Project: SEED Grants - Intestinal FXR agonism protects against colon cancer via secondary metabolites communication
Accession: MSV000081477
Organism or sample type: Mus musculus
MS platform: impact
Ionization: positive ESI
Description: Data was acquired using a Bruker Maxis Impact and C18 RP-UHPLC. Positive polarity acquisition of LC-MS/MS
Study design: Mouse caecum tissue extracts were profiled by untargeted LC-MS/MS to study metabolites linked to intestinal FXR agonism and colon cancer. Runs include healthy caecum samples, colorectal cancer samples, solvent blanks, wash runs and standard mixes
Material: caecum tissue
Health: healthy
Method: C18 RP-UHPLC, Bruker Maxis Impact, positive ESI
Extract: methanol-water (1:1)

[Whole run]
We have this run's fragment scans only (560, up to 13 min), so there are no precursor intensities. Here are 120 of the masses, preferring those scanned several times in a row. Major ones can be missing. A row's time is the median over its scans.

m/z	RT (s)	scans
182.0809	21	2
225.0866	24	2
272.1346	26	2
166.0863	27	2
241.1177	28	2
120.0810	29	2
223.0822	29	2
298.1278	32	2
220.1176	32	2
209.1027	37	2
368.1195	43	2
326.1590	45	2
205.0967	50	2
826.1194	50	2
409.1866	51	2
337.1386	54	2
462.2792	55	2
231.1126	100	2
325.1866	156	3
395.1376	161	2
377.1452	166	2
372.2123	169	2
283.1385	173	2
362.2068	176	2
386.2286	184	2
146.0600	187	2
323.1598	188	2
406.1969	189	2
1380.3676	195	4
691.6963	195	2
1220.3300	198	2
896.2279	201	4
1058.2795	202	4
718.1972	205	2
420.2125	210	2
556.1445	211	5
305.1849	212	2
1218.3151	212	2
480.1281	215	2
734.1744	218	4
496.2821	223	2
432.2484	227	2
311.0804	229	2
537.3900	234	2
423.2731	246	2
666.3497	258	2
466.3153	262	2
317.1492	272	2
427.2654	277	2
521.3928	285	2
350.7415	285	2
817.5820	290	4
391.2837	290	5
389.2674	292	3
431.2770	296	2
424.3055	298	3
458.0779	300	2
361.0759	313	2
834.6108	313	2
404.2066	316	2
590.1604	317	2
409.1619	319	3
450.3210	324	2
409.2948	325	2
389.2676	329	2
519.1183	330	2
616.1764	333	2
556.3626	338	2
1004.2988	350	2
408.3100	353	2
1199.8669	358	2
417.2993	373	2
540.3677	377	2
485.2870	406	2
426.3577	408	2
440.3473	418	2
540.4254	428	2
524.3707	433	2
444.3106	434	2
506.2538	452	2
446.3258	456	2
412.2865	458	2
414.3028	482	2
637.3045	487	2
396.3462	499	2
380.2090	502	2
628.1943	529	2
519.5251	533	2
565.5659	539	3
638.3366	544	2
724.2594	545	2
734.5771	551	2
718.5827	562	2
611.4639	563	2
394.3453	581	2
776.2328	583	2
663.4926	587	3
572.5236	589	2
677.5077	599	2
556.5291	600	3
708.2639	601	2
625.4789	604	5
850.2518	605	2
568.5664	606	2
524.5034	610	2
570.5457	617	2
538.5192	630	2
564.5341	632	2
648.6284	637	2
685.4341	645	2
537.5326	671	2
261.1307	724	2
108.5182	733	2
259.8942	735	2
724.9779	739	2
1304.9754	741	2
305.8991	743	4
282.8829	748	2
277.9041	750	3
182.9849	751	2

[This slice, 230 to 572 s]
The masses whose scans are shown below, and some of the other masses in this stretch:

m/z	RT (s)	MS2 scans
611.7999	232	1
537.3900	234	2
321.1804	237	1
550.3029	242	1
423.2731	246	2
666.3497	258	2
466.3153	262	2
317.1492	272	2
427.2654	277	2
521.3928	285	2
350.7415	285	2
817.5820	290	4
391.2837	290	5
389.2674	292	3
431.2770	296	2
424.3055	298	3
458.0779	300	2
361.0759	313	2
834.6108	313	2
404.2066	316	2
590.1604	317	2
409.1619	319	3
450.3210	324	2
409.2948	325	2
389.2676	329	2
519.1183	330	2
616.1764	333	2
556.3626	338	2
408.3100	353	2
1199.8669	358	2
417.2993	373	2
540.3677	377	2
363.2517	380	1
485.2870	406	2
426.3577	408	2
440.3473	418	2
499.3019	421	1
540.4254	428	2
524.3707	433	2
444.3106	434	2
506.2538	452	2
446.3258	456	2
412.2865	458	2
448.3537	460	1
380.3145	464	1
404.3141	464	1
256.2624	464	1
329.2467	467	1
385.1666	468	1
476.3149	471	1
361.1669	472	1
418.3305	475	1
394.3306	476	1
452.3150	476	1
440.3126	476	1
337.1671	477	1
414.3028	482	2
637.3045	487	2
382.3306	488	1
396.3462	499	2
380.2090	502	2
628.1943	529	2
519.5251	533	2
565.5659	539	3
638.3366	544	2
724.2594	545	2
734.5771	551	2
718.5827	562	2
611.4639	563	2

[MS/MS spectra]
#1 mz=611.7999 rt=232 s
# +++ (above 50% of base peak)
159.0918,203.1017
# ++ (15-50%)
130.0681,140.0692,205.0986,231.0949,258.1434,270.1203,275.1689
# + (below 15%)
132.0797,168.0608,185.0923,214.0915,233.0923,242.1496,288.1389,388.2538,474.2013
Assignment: By mass alone: 159.0918 C10H11N2+. No formula scored well. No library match.

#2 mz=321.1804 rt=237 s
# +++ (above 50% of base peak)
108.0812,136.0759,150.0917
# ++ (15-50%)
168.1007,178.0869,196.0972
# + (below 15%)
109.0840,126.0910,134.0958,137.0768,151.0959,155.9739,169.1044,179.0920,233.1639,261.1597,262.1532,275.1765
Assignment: C17H25N2O4+; most likely C17H24N2O4 as [M+H]+. No structure assigned.
Assigned peaks:
  108.0812: C7H10N+
  126.0910: C7H12NO+
  136.0759: C8H10NO+
  150.0917: C9H12NO+
  168.1007: C9H14NO2+
  178.0869: C10H12NO2+
  196.0972: C10H14NO3+
  233.1639: C14H21N2O+
  261.1597: C15H21N2O2+

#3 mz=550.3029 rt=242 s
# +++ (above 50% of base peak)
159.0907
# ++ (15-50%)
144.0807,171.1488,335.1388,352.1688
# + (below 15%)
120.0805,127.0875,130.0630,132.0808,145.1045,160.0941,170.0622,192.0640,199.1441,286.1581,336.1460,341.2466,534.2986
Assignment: By mass alone: 159.0907 C10H11N2+, 144.0807 C10H10N+, 132.0808 C9H10N+, 120.0805 C8H10N+. No formula scored well. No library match.

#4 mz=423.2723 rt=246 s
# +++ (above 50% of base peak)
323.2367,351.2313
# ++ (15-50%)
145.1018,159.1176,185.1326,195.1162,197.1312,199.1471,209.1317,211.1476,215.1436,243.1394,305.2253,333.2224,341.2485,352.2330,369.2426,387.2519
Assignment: C24H39O6+; most likely C24H38O6 as [M+H]+. No structure assigned. Likely class: Steroids and steroid derivatives.
Assigned peaks:
  145.1018: C11H13+
  159.1176: C12H15+
  185.1326: C14H17+
  195.1162: C15H15+
  199.1471: C15H19+
  209.1317: C16H17+
  211.1476: C16H19+
  215.1436: C15H19O+
  305.2253: C23H29+
  323.2367: C23H31O+
  333.2224: C24H29O+
  341.2485: C23H33O2+
  351.2313: C24H31O2+
  369.2426: C24H33O3+
  387.2519: C24H35O4+
Chance of each structure for C24H38O6 [M+H]+:
  CC(CCC(=O)O)C1CCC2C3C(=O)C(O)C4CC(O)CCC4(C)C3CC(O)C12C 9%
  CC(CCC(=O)O)C1CCC2C3C(O)CC4CC(O)CCC4(C)C3C(=O)C(O)C12C 8%
  something else 83%

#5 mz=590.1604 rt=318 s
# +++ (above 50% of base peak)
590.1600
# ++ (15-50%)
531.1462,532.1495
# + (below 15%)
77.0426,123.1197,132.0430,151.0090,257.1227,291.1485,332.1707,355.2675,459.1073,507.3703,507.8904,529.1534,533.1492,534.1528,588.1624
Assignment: Precursor ion composition C28H25FN7O5S+; no structure assigned.
Assigned peaks:
  77.0426: C3H9S+
  531.1462: C26H23N6O5S+
  532.1495: C26H24N6O5S+•
  590.1600: C28H25FN7O5S+ (precursor)

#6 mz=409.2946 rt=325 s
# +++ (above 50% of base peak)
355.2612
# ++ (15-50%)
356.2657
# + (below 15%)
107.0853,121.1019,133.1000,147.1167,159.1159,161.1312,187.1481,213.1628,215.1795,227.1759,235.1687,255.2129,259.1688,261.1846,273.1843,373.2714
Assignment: C24H41O5+; most likely C24H40O5 as [M+H]+. No structure assigned. Likely class: Steroids and steroid derivatives.
Assigned peaks:
  107.0853: C8H11+
  121.1019: C9H13+
  133.1000: C10H13+
  147.1167: C11H15+
  159.1159: C12H15+
  187.1481: C14H19+
  213.1628: C16H21+
  215.1795: C16H23+
  235.1687: C15H23O2+
  261.1846: C17H25O2+
  355.2612: C24H35O2+
Chance of each structure for C24H40O5 [M+H]+:
  cholic acid, CC(CCC(=O)O)C1CCC2C3C(O)CC4CC(O)CCC4(C)C3CC(O)C12C 9%
  avicholic acid, CC(CCC(=O)O)C1C(O)CC2C3C(O)CC4CC(O)CCC4(C)C3CCC21C 5%
  1beta,3alpha,7alpha-Trihydroxy-5beta-cholan-24-oic Acid, CC(CCC(=O)O)C1CCC2C3C(O)CC4CC(O)CC(O)C4(C)C3CCC12C 3%
  CC(CCC(=O)O)C1CCC2C3C(O)CC4CC(O)CCC4(C)C3C(O)CC12C 3%
  something else 80%

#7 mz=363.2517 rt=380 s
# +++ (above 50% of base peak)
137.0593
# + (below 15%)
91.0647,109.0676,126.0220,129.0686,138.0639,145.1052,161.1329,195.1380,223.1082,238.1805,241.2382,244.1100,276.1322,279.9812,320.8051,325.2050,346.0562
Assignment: Ion formula probably C22H35O4+.
Assigned peaks:
  137.0593: C8H9O2+
  195.1380: C12H19O2+

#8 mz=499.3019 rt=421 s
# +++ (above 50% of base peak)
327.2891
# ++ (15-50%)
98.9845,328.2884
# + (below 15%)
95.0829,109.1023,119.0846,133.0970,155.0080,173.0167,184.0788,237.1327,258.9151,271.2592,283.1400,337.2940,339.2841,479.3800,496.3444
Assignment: Probably LPG 17:0, C23H47O9P, as [M+H]+.
Assigned peaks:
  98.9845: H4O4P+
  237.1327: C10H21O6+
  327.2891: C20H39O3+

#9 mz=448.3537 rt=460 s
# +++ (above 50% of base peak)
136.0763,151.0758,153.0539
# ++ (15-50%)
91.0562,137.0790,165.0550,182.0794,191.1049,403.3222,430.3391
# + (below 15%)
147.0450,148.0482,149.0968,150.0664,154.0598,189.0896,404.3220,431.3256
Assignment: Candidate ion formulas, none certain: C24H51NO4P+ 0.66. The first would be C24H50NO4P as [M+H]+. Assuming C24H51NO4P+: fragment formulas: 149.0968 C10H13O+, 136.0763 C8H10NO+. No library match.

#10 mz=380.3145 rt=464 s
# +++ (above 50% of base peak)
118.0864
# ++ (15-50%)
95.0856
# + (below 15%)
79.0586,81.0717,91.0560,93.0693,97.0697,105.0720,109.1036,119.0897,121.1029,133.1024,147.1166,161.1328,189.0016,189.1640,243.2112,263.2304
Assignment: Tentatively the lipid FA 18:2 amide of valine (C23H41NO3, [M+H]+). This scan alone may not settle the call.
Assigned peaks:
  93.0693: C7H9+
  95.0856: C7H11+
  118.0864: C5H12NO2+
  147.1166: C11H15+
  161.1328: C12H17+
  189.1640: C14H21+

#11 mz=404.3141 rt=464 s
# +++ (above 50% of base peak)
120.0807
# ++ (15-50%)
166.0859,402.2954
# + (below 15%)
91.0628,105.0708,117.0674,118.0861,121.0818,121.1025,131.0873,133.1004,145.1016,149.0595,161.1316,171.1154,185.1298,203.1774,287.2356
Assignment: Formula C25H41NO3, ion [M+H]+. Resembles Phe-C16:0 (CCCCCCCCCCCCCCCC(=O)NC(Cc1ccccc1)C(=O)O) but not peak for peak; possibly an isomer. Alternative with the same formula: FA 16:0 amide of phenylalanine.
Assigned peaks:
  120.0807: C8H10N+
  149.0595: C9H9O2+
  166.0859: C9H12NO2+

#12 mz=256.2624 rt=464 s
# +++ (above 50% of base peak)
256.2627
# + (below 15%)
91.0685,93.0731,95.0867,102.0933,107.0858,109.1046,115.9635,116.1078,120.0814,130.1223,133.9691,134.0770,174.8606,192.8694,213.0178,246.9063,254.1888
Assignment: Composition C16H34NO+; not identified further. This scan alone may not settle the call.

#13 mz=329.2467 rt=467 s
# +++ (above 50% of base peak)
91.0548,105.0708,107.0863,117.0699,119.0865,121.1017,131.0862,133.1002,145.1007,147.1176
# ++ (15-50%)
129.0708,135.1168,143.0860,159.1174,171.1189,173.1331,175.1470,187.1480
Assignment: Composition C22H33O2+; not identified further. This scan alone may not settle the call.
Assigned peaks:
  91.0548: C7H7+
  107.0863: C8H11+
  117.0699: C9H9+
  121.1017: C9H13+
  131.0862: C10H11+
  133.1002: C10H13+
  135.1168: C10H15+
  143.0860: C11H11+
  145.1007: C11H13+
  147.1176: C11H15+
  159.1174: C12H15+
  173.1331: C13H17+
  175.1470: C13H19+
  187.1480: C14H19+

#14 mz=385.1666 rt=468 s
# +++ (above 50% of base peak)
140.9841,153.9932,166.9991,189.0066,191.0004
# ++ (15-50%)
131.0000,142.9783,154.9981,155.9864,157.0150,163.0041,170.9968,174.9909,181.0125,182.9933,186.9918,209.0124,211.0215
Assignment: Likely metal adduct ion.

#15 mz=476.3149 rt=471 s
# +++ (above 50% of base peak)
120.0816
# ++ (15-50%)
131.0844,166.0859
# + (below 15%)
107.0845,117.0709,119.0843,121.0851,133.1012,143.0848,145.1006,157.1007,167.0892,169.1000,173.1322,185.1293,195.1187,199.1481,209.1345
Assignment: Ion formula probably C31H42NO3+. This scan alone may not settle the call.
Assigned peaks:
  107.0845: C8H11+
  120.0816: C8H10N+
  131.0844: C10H11+
  133.1012: C10H13+
  143.0848: C11H11+
  145.1006: C11H13+
  157.1007: C12H13+
  166.0859: C9H12NO2+
  169.1000: C13H13+
  173.1322: C13H17+
  199.1481: C15H19+

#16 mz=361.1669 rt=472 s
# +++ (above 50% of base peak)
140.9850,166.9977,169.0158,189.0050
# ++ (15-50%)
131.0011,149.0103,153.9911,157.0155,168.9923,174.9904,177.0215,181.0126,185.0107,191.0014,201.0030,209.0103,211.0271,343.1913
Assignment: Likely metal adduct ion.

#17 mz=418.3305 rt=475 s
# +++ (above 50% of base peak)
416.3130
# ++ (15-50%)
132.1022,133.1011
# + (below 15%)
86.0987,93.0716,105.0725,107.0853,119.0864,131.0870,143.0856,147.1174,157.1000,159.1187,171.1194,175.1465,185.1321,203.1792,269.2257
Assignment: Ion formula probably C26H44NO3+. This scan alone may not settle the call.

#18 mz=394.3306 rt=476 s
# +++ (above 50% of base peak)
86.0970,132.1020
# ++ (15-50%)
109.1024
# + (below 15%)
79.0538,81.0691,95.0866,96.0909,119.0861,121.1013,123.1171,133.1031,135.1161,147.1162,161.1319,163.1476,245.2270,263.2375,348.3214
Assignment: Probably FA 18:2 amide of leucine, C24H43NO3, as [M+H]+.
Assigned peaks:
  79.0538: C6H7+
  81.0691: C6H9+
  86.0970: C5H12N+
  119.0861: C9H11+
  121.1013: C9H13+
  123.1171: C9H15+
  132.1020: C6H14NO2+
  135.1161: C10H15+
  147.1162: C11H15+
  161.1319: C12H17+
  245.2270: C18H29+
  263.2375: C18H31O+

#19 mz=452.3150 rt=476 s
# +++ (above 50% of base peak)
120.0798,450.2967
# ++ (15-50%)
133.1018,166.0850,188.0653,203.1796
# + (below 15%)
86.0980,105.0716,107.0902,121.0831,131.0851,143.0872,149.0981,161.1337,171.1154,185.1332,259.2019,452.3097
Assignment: Tentatively the lipid FA 20:4 amide of phenylalanine (C29H41NO3, [M+H]+). This scan alone may not settle the call.
Assigned peaks:
  120.0798: C8H10N+
  131.0851: C10H11+
  133.1018: C10H13+
  185.1332: C14H17+
  203.1796: C15H23+

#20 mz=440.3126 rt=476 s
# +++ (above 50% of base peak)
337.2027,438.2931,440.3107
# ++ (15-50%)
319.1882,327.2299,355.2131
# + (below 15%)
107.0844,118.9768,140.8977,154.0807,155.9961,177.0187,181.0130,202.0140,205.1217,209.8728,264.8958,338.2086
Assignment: Ion formula probably C26H43NNaO3+. This ion alone may not settle the call.

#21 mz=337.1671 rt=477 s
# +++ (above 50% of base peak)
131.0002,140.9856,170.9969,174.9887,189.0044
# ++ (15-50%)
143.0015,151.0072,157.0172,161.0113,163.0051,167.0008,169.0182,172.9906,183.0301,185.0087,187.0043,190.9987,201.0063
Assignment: Likely metal adduct ion.

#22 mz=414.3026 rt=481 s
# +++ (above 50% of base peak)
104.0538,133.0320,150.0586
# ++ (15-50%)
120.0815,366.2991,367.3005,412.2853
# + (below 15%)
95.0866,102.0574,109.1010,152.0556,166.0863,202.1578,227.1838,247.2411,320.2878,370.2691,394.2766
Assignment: Probably FA 18:1 amide of methionine, C23H43NO3S, as [M+H]+. This scan alone may not settle the call.
Assigned peaks:
  109.1010: C8H13+
  120.0815: C8H10N+
  133.0320: C5H9O2S+
  150.0586: C5H12NO2S+
  166.0863: C9H12NO2+
  202.1578: C14H20N+
  247.2411: C18H31+
  366.2991: C22H40NO3+

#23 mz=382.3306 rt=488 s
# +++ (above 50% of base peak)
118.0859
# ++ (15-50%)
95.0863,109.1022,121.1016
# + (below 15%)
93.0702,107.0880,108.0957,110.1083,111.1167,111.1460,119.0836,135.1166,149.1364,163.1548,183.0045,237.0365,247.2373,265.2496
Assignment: C23H44NO3+; most likely C23H43NO3 as [M+H]+. No structure assigned. This scan alone may not settle the call.
Assigned peaks:
  93.0702: C7H9+
  95.0863: C7H11+
  111.1167: C8H15+
  118.0859: C5H12NO2+
  121.1016: C9H13+
  135.1166: C10H15+

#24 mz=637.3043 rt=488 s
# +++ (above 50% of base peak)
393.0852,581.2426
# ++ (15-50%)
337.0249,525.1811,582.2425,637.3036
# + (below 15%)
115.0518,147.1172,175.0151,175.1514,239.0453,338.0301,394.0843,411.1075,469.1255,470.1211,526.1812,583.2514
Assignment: Ion formula probably C33H51O8P2+.
Assigned peaks:
  147.1172: C11H15+
  239.0453: C4H17O7P2+
  393.0852: C15H23O8P2+
  525.1811: C25H35O8P2+
  581.2426: C29H43O8P2+
  637.3036: C33H51O8P2+ (precursor)
Chance of each structure for C33H50O8P2 [M+H]+:
  CC(C)(C)c1ccc(OP2(=O)OCC3(CO2)COP(=O)(Oc2ccc(C(C)(C)C)cc2C(C)(C)C)OC3)c(C(C)(C)C)c1 47%
  something else 53%

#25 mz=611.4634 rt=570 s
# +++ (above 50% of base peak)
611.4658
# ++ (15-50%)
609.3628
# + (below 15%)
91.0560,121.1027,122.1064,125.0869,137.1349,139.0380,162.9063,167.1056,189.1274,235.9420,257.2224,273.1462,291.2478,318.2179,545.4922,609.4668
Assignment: Ion formula probably C37H64NaO5+. This ion alone may not settle the call.

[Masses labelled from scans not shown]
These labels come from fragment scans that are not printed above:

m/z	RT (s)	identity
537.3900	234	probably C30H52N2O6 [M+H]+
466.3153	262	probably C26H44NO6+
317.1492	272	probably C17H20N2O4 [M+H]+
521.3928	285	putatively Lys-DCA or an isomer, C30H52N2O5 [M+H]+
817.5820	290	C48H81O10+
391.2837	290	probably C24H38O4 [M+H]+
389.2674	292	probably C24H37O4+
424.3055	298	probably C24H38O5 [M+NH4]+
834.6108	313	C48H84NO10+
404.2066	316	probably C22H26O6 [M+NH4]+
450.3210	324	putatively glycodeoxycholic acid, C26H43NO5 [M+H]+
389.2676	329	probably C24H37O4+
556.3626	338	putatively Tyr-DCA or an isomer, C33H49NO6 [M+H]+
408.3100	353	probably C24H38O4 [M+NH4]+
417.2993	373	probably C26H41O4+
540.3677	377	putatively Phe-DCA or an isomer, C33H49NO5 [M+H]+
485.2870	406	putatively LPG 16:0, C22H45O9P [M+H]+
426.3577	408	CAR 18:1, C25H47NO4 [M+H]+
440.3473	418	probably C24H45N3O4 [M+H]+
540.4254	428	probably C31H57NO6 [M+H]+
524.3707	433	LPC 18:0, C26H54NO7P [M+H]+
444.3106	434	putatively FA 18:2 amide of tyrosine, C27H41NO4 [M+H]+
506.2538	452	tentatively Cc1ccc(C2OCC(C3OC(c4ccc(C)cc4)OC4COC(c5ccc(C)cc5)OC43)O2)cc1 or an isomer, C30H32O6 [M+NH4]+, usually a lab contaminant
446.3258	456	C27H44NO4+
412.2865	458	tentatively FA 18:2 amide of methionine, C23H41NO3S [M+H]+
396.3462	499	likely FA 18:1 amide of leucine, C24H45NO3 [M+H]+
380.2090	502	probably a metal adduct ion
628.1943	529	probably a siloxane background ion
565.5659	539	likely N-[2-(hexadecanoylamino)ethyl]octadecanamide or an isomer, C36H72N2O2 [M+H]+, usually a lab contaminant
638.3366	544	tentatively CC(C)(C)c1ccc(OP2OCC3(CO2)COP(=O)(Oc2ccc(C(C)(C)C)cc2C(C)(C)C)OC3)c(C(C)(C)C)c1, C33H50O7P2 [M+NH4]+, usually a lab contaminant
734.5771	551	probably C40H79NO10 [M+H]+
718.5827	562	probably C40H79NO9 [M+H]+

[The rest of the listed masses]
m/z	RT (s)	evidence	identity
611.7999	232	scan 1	unknown
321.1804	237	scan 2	probably C17H24N2O4 [M+H]+
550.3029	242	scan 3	unknown
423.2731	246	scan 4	probably C24H38O6 [M+H]+
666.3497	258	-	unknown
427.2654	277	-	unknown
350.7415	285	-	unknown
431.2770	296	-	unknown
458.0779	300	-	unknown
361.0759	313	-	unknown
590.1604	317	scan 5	C28H25FN7O5S+
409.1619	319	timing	probably [M+Na]+ of the molecule that gives 404.2066 (C22H26O6)
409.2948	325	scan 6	probably C24H40O5 [M+H]+
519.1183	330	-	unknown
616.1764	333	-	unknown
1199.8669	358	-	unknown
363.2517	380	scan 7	tentatively C22H35O4+
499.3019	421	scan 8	likely LPG 17:0, C23H47O9P [M+H]+
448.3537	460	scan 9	unknown
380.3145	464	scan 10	tentatively FA 18:2 amide of valine, C23H41NO3 [M+H]+
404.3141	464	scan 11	tentatively Phe-C16:0 or an isomer, C25H41NO3 [M+H]+
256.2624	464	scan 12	probably C16H34NO+
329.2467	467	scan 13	probably C22H33O2+
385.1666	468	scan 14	probably a metal adduct ion
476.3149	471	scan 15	tentatively C31H42NO3+
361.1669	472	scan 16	probably a metal adduct ion
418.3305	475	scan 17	tentatively C26H44NO3+
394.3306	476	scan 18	likely FA 18:2 amide of leucine, C24H43NO3 [M+H]+
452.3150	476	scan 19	tentatively FA 20:4 amide of phenylalanine, C29H41NO3 [M+H]+
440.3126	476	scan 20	tentatively C26H43NNaO3+
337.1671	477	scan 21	probably a metal adduct ion
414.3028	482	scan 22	likely FA 18:1 amide of methionine, C23H43NO3S [M+H]+
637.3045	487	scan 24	tentatively C33H51O8P2+
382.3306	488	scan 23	probably C23H43NO3 [M+H]+
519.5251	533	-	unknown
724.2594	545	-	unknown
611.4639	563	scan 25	tentatively C37H64NaO5+

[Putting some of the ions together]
- At 316 s, 2 masses probably come from one molecule, C22H26O6: 404.2066 [M+NH4]+ and 409.1619 [M+Na]+.